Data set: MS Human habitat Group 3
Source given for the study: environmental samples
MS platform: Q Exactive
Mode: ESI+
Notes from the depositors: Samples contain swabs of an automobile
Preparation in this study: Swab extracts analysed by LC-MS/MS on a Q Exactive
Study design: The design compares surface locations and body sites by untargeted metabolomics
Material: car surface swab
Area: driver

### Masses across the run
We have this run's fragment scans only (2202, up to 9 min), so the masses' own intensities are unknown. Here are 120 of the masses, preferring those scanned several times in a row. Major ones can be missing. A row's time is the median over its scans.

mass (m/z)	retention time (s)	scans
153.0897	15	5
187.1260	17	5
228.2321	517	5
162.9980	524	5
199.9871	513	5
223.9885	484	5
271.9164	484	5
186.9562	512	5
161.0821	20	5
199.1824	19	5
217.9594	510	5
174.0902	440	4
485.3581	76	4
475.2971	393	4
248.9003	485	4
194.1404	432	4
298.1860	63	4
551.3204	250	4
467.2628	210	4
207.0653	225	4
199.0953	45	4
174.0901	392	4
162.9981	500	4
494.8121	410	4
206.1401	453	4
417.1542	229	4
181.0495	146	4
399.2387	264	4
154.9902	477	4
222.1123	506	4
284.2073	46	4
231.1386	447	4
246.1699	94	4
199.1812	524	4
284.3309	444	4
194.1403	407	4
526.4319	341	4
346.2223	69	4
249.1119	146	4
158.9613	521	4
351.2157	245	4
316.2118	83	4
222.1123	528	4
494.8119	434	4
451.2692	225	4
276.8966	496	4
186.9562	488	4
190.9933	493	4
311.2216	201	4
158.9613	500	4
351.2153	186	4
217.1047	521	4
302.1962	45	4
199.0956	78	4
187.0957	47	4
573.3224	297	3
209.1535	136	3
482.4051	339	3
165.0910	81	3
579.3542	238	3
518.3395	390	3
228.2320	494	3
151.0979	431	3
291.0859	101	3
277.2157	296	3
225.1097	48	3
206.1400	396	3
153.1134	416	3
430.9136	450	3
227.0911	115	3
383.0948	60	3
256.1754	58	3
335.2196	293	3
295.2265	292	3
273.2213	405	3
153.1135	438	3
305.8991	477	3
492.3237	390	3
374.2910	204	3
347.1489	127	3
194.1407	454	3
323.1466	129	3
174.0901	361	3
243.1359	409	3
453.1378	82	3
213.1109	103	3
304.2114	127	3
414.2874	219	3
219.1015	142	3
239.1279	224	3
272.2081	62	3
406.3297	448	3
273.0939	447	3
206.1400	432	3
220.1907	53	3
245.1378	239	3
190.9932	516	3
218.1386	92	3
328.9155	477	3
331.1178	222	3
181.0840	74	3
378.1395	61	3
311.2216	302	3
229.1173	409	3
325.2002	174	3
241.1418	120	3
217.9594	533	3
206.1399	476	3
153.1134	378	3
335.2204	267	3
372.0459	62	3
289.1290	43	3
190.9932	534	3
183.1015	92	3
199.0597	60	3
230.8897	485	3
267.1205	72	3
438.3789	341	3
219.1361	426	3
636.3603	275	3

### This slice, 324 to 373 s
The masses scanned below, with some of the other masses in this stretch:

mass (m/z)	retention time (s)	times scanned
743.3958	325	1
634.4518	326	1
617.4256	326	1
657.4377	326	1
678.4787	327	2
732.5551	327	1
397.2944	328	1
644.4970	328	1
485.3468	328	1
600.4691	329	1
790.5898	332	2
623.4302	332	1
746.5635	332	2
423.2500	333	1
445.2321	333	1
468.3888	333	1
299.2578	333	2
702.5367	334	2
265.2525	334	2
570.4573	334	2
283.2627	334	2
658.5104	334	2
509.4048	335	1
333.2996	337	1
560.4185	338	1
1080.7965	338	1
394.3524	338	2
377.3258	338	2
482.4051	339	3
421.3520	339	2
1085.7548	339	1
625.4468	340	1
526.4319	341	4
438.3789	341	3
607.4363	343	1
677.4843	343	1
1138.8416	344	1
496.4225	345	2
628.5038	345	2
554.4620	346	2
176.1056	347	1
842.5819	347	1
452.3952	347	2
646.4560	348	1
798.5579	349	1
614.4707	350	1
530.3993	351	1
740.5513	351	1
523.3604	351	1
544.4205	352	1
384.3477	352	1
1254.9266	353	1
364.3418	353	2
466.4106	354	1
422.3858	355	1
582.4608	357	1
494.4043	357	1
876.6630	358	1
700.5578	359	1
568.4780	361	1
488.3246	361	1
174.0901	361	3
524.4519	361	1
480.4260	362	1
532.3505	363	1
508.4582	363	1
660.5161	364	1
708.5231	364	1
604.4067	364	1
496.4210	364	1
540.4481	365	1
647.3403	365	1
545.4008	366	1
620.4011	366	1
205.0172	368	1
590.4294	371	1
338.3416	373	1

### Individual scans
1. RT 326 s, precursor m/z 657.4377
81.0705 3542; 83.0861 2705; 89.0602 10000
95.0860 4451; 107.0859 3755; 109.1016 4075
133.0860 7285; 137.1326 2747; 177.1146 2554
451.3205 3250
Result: Formula candidates: C39H61O8+, score 0.74. If right, neutral C39H60O8, [M+H]+. Assuming C39H61O8+: fragments: 451.3205 C30H43O3+, 137.1326 C10H17+, 109.1016 C8H13+, 107.0859 C8H11+, 95.0860 C7H11+, 83.0861 C6H11+, 81.0705 C6H9+.

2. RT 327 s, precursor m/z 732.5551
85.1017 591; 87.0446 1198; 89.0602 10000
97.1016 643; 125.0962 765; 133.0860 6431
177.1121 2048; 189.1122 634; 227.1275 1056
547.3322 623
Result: Small ions: 133.0860 C6H13O3+, 97.1016 C7H13+, 89.0602 C4H9O2+, 87.0446 C4H7O2+, 85.1017 C6H13+. Commonly read as 133.0860 (polyethylene glycol unit), 89.0602 (polyethylene glycol unit), though other structures fit. Formula candidates: C40H79NO8P+, score 0.45.

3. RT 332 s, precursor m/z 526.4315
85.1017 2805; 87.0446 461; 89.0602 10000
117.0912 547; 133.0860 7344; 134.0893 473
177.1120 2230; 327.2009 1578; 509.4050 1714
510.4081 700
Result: Ion C27H60NO8+, likely [M+NH4]+ of C27H56O8; structure open. Estimated probability 0.95. Class: Organooxygen compounds.
Peak formulas, by exact mass: m/z 85.1017 C6H13+ | m/z 87.0446 C4H7O2+ | m/z 117.0912 C6H13O2+ | m/z 327.2009 C14H31O8+ | m/z 509.4050 C27H57O8+
Chance of each structure for C27H56O8 [M+NH4]+: CCCCCCCCCCCCCOCCOCCOCCOCCOCCOCCOCCO, p=0.19 | CCCCCCCCCCCC(C)OCCOCCOCCOCCOCCOCCOCCO (in silico), p=0.10 | other, p=0.71

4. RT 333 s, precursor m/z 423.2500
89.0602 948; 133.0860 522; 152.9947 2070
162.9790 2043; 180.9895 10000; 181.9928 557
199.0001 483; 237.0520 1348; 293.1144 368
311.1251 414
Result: Likely dibutyl 2-dibutoxyphosphorylbutanedioate, CCCCOC(=O)CC(C(=O)OCCCC)P(=O)(OCCCC)OCCCC (C20H39O7P, [M+H]+). Estimated probability 0.75.
Peak formulas, by exact mass: m/z 89.0602 C4H9O2+ | m/z 133.0860 C6H13O3+ | m/z 152.9947 C3H6O5P+ | m/z 162.9790 C4H4O5P+ | m/z 180.9895 C4H6O6P+ | m/z 199.0001 C4H8O7P+ | m/z 237.0520 C8H14O6P+ | m/z 311.1251 C12H24O7P+
Chance of each structure for C20H39O7P [M+H]+: dibutyl 2-dibutoxyphosphorylbutanedioate, CCCCOC(=O)CC(C(=O)OCCCC)P(=O)(OCCCC)OCCCC, p=0.75 | other, p=0.25

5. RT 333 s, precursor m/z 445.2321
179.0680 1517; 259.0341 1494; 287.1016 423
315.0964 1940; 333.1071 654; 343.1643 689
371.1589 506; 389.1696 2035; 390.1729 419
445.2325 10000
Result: Appears at about the same time as scan 4, and the two masses fit one molecule, C20H39O7P, as [M+H]+ there and [M+Na]+ here. Tentatively dibutyl 2-dibutoxyphosphorylbutanedioate, CCCCOC(=O)CC(C(=O)OCCCC)P(=O)(OCCCC)OCCCC (C20H39O7P, [M+Na]+). Estimated probability 0.52.
Peak formulas, by exact mass: m/z 179.0680 C8H12NaO3+ | m/z 259.0341 C8H13NaO6P+ | m/z 287.1016 C11H21NaO5P+ | m/z 315.0964 C12H21NaO6P+ | m/z 333.1071 C12H23NaO7P+ | m/z 343.1643 C15H29NaO5P+ | m/z 371.1589 C16H29NaO6P+ | m/z 389.1696 C16H31NaO7P+ | m/z 445.2325 C20H39NaO7P+ (precursor)
Chance of each structure for C20H39O7P [M+Na]+: dibutyl 2-dibutoxyphosphorylbutanedioate, CCCCOC(=O)CC(C(=O)OCCCC)P(=O)(OCCCC)OCCCC, p=0.52 | CC(C)COC(=O)CC(C(=O)OCC(C)C)P(=O)(OCC(C)C)OCC(C)C (in silico), p=0.06 | other, p=0.42

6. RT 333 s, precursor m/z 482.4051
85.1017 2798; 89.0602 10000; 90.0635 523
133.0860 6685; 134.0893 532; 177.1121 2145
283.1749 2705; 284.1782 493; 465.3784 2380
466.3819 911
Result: Ion C25H56NO7+, likely [M+NH4]+ of C25H52O7; structure open. Estimated probability 0.99.
Peak formulas, by exact mass: m/z 85.1017 C6H13+ | m/z 283.1749 C12H27O7+ | m/z 465.3784 C25H53O7+

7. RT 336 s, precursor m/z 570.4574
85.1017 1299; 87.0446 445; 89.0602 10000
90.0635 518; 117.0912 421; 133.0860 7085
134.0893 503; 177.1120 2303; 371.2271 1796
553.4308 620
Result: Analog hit: Polidocanol | CCCCCCCCCCCCOCCOCCOCCOCCOCCOCCOCCOCCOCCO | [M+NH4]+ | delta -30.0106 | -CH2O. Ion C29H64NO9+, neutral C29H60O9. The link is tentative.
Peak formulas, by exact mass: m/z 85.1017 C6H13+ | m/z 87.0446 C4H7O2+ | m/z 89.0602 C4H9O2+ | m/z 117.0912 C6H13O2+ | m/z 133.0860 C6H13O3+ | m/z 177.1120 C8H17O4+ | m/z 371.2271 C16H35O9+ | m/z 553.4308 C29H61O9+

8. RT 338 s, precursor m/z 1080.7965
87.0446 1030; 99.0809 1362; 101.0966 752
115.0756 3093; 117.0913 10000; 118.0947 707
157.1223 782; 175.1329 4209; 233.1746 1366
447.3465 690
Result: Tentatively CC(O)COC(C)COC(C)COC(C)COC(C)COC(C)COC(C)COC(C)COC(C)COC(C)COC(C)COC(C)COC(C)COC(C)COC(C)COC(C)COC(C)COC(C)CO (C54H110O19, [M+NH4]+). Estimated probability 0.64. Class: Organooxygen compounds.
Peak formulas, by exact mass: m/z 87.0446 C4H7O2+ | m/z 99.0809 C6H11O+ | m/z 101.0966 C6H13O+ | m/z 115.0756 C6H11O2+ | m/z 117.0913 C6H13O2+ | m/z 157.1223 C9H17O2+ | m/z 175.1329 C9H19O3+ | m/z 233.1746 C12H25O4+ | m/z 447.3465 C28H47O4+
Chance of each structure for C54H110O19 [M+NH4]+: CC(O)COC(C)COC(C)COC(C)COC(C)COC(C)COC(C)COC(C)COC(C)COC(C)COC(C)COC(C)COC(C)COC(C)COC(C)COC(C)COC(C)COC(C)CO, p=0.64 | other, p=0.36

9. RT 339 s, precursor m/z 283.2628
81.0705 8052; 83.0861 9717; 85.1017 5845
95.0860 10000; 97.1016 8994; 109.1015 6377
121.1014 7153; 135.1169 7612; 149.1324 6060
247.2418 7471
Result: Level 3: C18H34O2 | [M+H]+ | FA 18:1 or isomer.
Peak formulas, by exact mass: m/z 95.0860 C7H11+ | m/z 97.1016 C7H13+ | m/z 109.1015 C8H13+ | m/z 121.1014 C9H13+ | m/z 135.1169 C10H15+ | m/z 149.1324 C11H17+ | m/z 247.2418 C18H31+

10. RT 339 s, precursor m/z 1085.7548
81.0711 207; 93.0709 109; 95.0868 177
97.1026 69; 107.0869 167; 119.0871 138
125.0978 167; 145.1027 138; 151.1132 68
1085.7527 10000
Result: Appears at about the same time as scan 8, and the two masses fit one molecule, C54H110O19, as [M+NH4]+ there and [M+Na]+ here. The ion is then C54H110NaO19+.

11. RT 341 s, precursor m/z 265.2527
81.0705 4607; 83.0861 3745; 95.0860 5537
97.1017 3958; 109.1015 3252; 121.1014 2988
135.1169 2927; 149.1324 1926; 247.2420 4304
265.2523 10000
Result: Appears at about the same time as scan 9, and together they fit one molecule, C18H34O2, as [M+H]+ there and [M+H-H2O]+ here. So this ion is probably C18H33O+.
Peak formulas, by exact mass: m/z 81.0705 C6H9+ | m/z 83.0861 C6H11+ | m/z 95.0860 C7H11+ | m/z 97.1017 C7H13+ | m/z 109.1015 C8H13+ | m/z 121.1014 C9H13+ | m/z 135.1169 C10H15+ | m/z 149.1324 C11H17+ | m/z 247.2420 C18H31+ | m/z 265.2523 C18H33O+ (precursor)

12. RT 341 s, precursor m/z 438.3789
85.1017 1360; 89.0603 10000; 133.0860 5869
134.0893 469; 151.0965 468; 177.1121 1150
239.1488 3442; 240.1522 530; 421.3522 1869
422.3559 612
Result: Ion C23H52NO6+, likely [M+NH4]+ of C23H48O6; structure open. Estimated probability 0.99.
Peak formulas, by exact mass: m/z 85.1017 C6H13+ | m/z 151.0965 C6H15O4+ | m/z 239.1488 C10H23O6+ | m/z 421.3522 C23H49O6+

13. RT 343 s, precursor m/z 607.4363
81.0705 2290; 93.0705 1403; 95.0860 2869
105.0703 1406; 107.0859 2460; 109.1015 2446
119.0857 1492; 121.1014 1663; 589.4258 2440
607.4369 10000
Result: Precursor loses H2O to 589.4258. Formula candidates: C39H59O5+, score 0.88. Assuming C39H59O5+: fragments: 589.4258 C39H57O4+, 121.1014 C9H13+, 119.0857 C9H11+, 109.1015 C8H13+, 107.0859 C8H11+, 105.0703 C8H9+, 95.0860 C7H11+, 93.0705 C7H9+, 81.0705 C6H9+.

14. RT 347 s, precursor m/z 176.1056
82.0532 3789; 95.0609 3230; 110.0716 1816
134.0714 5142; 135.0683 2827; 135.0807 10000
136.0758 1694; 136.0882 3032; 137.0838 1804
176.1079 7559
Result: Small ions: 136.0758 C8H10NO+, 134.0714 C7H8N3+, 110.0716 C5H8N3+. Commonly read as 136.0758 (tyrosine immonium), 110.0716 (histidine immonium), though other structures fit.

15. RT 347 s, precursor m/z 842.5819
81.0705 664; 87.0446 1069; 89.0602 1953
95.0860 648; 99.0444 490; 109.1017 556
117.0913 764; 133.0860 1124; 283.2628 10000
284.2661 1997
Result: Tentative composition C42H84NO15+. Another ion of the same compound would help confirm this. Estimated probability 0.55.
Peak formulas, by exact mass: m/z 81.0705 C6H9+ | m/z 87.0446 C4H7O2+ | m/z 89.0602 C4H9O2+ | m/z 95.0860 C7H11+ | m/z 99.0444 C5H7O2+ | m/z 109.1017 C8H13+ | m/z 117.0913 C6H13O2+ | m/z 133.0860 C6H13O3+ | m/z 283.2628 C18H35O2+

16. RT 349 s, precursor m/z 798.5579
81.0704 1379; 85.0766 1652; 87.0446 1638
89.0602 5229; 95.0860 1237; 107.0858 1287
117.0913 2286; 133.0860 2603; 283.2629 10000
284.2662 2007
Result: Ion C40H80NO14+, likely [M+NH4]+ of C40H76O14; structure open. A better scan would help confirm this. Estimated probability 0.71.
Peak formulas, by exact mass: m/z 81.0704 C6H9+ | m/z 87.0446 C4H7O2+ | m/z 89.0602 C4H9O2+ | m/z 95.0860 C7H11+ | m/z 107.0858 C8H11+ | m/z 117.0913 C6H13O2+ | m/z 133.0860 C6H13O3+ | m/z 283.2629 C18H35O2+
Chance of each structure for C40H76O14 [M+NH4]+: CCCCCCCCCCCCCCCC(=O)OCCOCCOCCOCCOCCOCCOCCOCCOCCOC(=O)CCCCC(=O)O, p=0.11 | other, p=0.89

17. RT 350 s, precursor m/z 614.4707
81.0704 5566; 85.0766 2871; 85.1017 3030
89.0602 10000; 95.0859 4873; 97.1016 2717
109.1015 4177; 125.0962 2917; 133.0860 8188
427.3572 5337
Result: Small ions: 133.0860 C6H13O3+, 109.1015 C8H13+, 97.1016 C7H13+, 95.0859 C7H11+, 89.0602 C4H9O2+, 85.1017 C6H13+, 85.0766 C4H9N2+, 81.0704 C6H9+. Commonly read as 133.0860 (polyethylene glycol unit), 89.0602 (polyethylene glycol unit), though other structures fit.

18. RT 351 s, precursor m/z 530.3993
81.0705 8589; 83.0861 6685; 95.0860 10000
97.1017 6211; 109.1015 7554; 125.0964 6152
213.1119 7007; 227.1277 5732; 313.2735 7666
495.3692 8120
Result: Small ions: 109.1015 C8H13+, 97.1017 C7H13+, 95.0860 C7H11+, 83.0861 C6H11+, 81.0705 C6H9+.

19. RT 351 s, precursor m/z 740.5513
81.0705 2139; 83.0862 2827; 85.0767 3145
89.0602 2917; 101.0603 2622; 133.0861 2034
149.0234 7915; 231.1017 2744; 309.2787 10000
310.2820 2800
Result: Tentative composition C38H78NO12+. Estimated probability 0.58.
Peak formulas, by exact mass: m/z 81.0705 C6H9+ | m/z 83.0862 C6H11+ | m/z 89.0602 C4H9O2+ | m/z 101.0603 C5H9O2+ | m/z 133.0861 C6H13O3+ | m/z 149.0234 C8H5O3+ | m/z 231.1017 C14H15O3+ | m/z 309.2787 C20H37O2+

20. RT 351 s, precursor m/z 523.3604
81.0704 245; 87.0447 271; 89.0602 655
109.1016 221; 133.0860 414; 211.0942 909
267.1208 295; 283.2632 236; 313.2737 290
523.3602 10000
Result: Tentative composition C28H52NaO7+. Estimated probability 0.57.
Peak formulas, by exact mass: m/z 81.0704 C6H9+ | m/z 87.0447 C4H7O2+ | m/z 109.1016 C8H13+ | m/z 211.0942 C9H16NaO4+ | m/z 267.1208 C12H20NaO5+ | m/z 283.2632 C18H35O2+ | m/z 313.2737 C19H37O3+ | m/z 523.3602 C28H52NaO7+ (precursor)

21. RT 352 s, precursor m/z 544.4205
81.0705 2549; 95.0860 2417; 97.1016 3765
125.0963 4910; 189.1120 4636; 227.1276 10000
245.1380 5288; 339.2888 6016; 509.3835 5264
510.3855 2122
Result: Tentative composition C30H58NO7+.
Peak formulas, by exact mass: m/z 81.0705 C6H9+ | m/z 95.0860 C7H11+ | m/z 97.1016 C7H13+ | m/z 189.1120 C9H17O4+ | m/z 227.1276 C12H19O4+ | m/z 245.1380 C12H21O5+ | m/z 339.2888 C21H39O3+ | m/z 509.3835 C30H53O6+

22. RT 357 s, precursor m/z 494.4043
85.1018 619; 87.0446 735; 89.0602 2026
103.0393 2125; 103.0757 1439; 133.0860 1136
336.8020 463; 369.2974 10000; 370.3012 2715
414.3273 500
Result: Ion formula C26H56NO7+; adduct and structure open. A better scan would help confirm this. Some main peaks are unassigned, so the spectrum may be mixed.

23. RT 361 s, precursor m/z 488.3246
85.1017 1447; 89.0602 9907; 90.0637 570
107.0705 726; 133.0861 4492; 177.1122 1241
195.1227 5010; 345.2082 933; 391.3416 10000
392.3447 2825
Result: Likely CCCCCCCCCCCCCCOCCOCCOCCOCCOS(=O)(=O)O or a close isomer (C22H46O8S, [M+NH4]+). Estimated probability 0.73.
Peak formulas, by exact mass: m/z 85.1017 C6H13+ | m/z 89.0602 C4H9O2+ | m/z 107.0705 C4H11O3+ | m/z 133.0861 C6H13O3+ | m/z 177.1122 C8H17O4+ | m/z 195.1227 C8H19O5+ | m/z 391.3416 C22H47O5+

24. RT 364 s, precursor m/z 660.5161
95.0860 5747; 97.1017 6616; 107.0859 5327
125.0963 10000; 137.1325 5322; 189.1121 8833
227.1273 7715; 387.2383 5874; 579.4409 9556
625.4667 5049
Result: Small ions: 137.1325 C10H17+, 107.0859 C8H11+, 97.1017 C7H13+, 95.0860 C7H11+.

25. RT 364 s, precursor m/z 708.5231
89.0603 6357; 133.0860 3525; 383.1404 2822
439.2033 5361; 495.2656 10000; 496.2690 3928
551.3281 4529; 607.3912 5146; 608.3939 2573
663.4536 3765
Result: Small ions: 133.0860 C6H13O3+, 89.0603 C4H9O2+. Commonly read as 133.0860 (polyethylene glycol unit), 89.0603 (polyethylene glycol unit), though other structures fit.

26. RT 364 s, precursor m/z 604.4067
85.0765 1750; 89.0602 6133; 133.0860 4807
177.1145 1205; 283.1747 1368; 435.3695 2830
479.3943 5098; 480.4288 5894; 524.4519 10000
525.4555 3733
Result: Tentative composition C28H62NO10S+. This spectrum alone may not be enough to confirm it.

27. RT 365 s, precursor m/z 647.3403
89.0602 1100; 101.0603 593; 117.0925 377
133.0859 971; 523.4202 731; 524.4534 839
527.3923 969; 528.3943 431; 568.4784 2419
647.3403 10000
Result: Small ions: 133.0859 C6H13O3+, 101.0603 C5H9O2+, 89.0602 C4H9O2+. Commonly read as 133.0859 (polyethylene glycol unit), 89.0602 (polyethylene glycol unit), though other structures fit.

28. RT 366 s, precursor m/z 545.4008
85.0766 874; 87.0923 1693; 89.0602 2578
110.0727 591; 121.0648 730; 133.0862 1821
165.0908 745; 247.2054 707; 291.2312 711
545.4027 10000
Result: Ion C28H58NaO8+, likely [M+Na]+ of C28H58O8; structure open. Another ion of the same compound would help confirm this. Estimated probability 0.82.
Peak formulas, by exact mass: m/z 121.0648 C8H9O+ | m/z 165.0908 C10H13O2+ | m/z 247.2054 C17H27O+ | m/z 291.2312 C19H31O2+ | m/z 545.4027 C28H58NaO8+ (precursor)

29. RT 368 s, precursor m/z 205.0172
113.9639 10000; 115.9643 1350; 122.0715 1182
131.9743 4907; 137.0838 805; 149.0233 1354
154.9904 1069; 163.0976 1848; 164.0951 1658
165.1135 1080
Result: Probably not a sample metabolite as such: iron adduct ion, FeC7H9N4+. Estimated probability 0.77.

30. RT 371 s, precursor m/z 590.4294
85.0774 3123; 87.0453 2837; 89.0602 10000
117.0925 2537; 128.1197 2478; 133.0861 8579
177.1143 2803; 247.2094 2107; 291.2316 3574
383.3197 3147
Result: Small ions: 133.0861 C6H13O3+, 89.0602 C4H9O2+. Commonly read as 133.0861 (polyethylene glycol unit), 89.0602 (polyethylene glycol unit), though other structures fit.

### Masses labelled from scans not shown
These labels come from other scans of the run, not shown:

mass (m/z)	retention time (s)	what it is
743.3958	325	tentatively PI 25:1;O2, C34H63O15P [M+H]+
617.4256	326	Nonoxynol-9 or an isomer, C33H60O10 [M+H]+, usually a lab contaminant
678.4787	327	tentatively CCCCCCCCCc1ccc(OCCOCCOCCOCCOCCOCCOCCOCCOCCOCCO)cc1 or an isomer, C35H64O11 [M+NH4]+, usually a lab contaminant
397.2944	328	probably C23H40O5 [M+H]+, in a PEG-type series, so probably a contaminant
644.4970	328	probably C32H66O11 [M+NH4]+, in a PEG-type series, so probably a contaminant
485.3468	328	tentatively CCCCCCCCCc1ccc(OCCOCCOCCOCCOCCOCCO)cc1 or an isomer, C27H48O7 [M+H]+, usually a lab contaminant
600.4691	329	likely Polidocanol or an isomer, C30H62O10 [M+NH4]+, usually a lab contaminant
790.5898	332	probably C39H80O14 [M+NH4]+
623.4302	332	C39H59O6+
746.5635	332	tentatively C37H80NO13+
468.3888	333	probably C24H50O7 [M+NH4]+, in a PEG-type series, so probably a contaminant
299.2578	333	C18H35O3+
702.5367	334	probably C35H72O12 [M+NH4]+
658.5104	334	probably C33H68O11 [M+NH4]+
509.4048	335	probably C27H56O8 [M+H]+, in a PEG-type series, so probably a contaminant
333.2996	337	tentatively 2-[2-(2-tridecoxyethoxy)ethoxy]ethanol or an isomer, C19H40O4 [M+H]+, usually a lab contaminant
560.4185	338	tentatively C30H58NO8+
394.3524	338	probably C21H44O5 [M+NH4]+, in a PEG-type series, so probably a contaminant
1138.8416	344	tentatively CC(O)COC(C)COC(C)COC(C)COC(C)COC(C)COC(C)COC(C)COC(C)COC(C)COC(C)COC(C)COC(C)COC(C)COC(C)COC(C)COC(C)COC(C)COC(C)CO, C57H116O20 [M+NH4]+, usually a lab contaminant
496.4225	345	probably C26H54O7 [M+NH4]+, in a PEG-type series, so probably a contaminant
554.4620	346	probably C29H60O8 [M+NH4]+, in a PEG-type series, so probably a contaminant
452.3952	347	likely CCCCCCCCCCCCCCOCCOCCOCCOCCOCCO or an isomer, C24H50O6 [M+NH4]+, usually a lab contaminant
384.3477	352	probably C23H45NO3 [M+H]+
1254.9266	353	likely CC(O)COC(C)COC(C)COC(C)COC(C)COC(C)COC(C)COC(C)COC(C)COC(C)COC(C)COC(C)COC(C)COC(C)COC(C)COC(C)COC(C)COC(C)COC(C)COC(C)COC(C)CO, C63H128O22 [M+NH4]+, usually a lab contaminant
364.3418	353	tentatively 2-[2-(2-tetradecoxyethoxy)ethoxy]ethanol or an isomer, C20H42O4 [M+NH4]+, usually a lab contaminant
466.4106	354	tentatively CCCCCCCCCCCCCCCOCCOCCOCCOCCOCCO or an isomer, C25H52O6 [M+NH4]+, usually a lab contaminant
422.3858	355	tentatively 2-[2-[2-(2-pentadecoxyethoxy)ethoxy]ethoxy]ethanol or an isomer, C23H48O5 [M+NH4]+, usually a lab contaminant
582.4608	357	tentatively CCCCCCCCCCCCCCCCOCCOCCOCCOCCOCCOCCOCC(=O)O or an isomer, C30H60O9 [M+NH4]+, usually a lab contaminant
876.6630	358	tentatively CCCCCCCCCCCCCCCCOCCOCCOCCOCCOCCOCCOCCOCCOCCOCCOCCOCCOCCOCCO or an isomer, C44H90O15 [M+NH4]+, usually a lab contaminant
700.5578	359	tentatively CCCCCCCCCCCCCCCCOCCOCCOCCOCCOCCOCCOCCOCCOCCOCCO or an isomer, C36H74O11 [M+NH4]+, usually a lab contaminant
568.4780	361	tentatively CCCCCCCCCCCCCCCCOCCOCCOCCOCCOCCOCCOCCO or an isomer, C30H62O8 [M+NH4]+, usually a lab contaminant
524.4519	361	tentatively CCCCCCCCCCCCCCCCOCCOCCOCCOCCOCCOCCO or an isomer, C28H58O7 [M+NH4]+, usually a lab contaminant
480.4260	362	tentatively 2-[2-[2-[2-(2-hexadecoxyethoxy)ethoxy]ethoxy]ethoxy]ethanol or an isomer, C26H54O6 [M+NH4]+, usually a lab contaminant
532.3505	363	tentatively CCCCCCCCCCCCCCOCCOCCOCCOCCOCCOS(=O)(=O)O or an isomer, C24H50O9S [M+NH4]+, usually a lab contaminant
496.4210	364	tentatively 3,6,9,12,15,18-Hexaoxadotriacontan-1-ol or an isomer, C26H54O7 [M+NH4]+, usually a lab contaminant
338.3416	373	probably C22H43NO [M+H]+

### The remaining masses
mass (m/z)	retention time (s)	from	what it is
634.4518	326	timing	probably [M+NH4]+ of the molecule that gives 617.4256 (Nonoxynol-9 or an isomer), usually a lab contaminant
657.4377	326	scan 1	unknown
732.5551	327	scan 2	unknown
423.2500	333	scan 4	likely dibutyl 2-dibutoxyphosphorylbutanedioate, C20H39O7P [M+H]+, usually a lab contaminant
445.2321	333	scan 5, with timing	probably [M+Na]+ of the molecule that gives 423.2500 (likely dibutyl 2-dibutoxyphosphorylbutanedioate), usually a lab contaminant
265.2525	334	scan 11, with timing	probably [M+H-H2O]+ of the molecule that gives 283.2627 (tentatively FA 18:1 or an isomer)
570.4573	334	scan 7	probably C29H60O9 [M+NH4]+, in a PEG-type series, so probably a contaminant
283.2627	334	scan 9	tentatively FA 18:1 or an isomer, C18H34O2 [M+H]+
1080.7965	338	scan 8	tentatively CC(O)COC(C)COC(C)COC(C)COC(C)COC(C)COC(C)COC(C)COC(C)COC(C)COC(C)COC(C)COC(C)COC(C)COC(C)COC(C)COC(C)COC(C)CO, C54H110O19 [M+NH4]+, usually a lab contaminant
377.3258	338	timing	probably [M+H]+ of the molecule that gives 394.3524 (C21H44O5), in a PEG-type series, so probably a contaminant
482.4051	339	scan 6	probably C25H52O7 [M+NH4]+, in a PEG-type series, so probably a contaminant
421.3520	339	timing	probably [M+H]+ of the molecule that gives 438.3789 (C23H48O6), in a PEG-type series, so probably a contaminant
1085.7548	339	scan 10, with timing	probably [M+Na]+ of the molecule that gives 1080.7965 (C54H110O19), usually a lab contaminant
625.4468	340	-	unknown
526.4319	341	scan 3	probably C27H56O8 [M+NH4]+, in a PEG-type series, so probably a contaminant
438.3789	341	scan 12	probably C23H48O6 [M+NH4]+, in a PEG-type series, so probably a contaminant
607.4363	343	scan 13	unknown
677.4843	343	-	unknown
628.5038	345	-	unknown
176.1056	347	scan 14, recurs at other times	unknown (perhaps background, or a peak's tail)
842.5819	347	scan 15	tentatively C42H84NO15+
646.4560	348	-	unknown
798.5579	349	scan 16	probably C40H76O14 [M+NH4]+
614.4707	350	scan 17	unknown
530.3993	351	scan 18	unknown
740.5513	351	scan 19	tentatively C38H78NO12+
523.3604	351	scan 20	tentatively C28H52NaO7+
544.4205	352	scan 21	tentatively C30H58NO7+
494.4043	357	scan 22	probably C26H56NO7+ (the spectrum may be mixed)
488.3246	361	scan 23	likely CCCCCCCCCCCCCCOCCOCCOCCOCCOS(=O)(=O)O or an isomer, C22H46O8S [M+NH4]+, usually a lab contaminant
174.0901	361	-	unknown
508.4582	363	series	likely an ethoxylated polymer, in a series with steps of C2H4O
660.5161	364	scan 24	unknown
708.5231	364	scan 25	unknown
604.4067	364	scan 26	tentatively C28H62NO10S+
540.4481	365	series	likely an ethoxylated polymer, in a series with steps of C2H4O
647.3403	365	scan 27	unknown
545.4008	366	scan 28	probably C28H58O8 [M+Na]+
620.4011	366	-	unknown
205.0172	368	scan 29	probably an iron adduct ion
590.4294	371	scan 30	unknown

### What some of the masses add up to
- At 326 s, 2 masses probably come from one molecule, Nonoxynol-9 or an isomer (C33H60O10), usually a lab contaminant: 617.4256 [M+H]+ and 634.4518 [M+NH4]+.
- At 333 s, 2 masses probably come from one molecule, likely dibutyl 2-dibutoxyphosphorylbutanedioate (C20H39O7P), usually a lab contaminant: 423.2500 [M+H]+ and 445.2321 [M+Na]+.
- At 334 s, 2 masses probably come from one molecule, tentatively FA 18:1 or an isomer (C18H34O2): 283.2627 [M+H]+ and 265.2525 [M+H-H2O]+.
- At 338 s, 2 masses probably come from one molecule, tentatively CC(O)COC(C)COC(C)COC(C)COC(C)COC(C)COC(C)COC(C)COC(C)COC(C)COC(C)COC(C)COC(C)COC(C)COC(C)COC(C)COC(C)COC(C)CO (C54H110O19), usually a lab contaminant: 1080.7965 [M+NH4]+ and 1085.7548 [M+Na]+.
- At 338 s, 2 masses probably come from one molecule, C21H44O5, in a PEG-type series, so probably a contaminant: 394.3524 [M+NH4]+ and 377.3258 [M+H]+.
- At 341 s, 2 masses probably come from one molecule, C23H48O6, in a PEG-type series, so probably a contaminant: 438.3789 [M+NH4]+ and 421.3520 [M+H]+.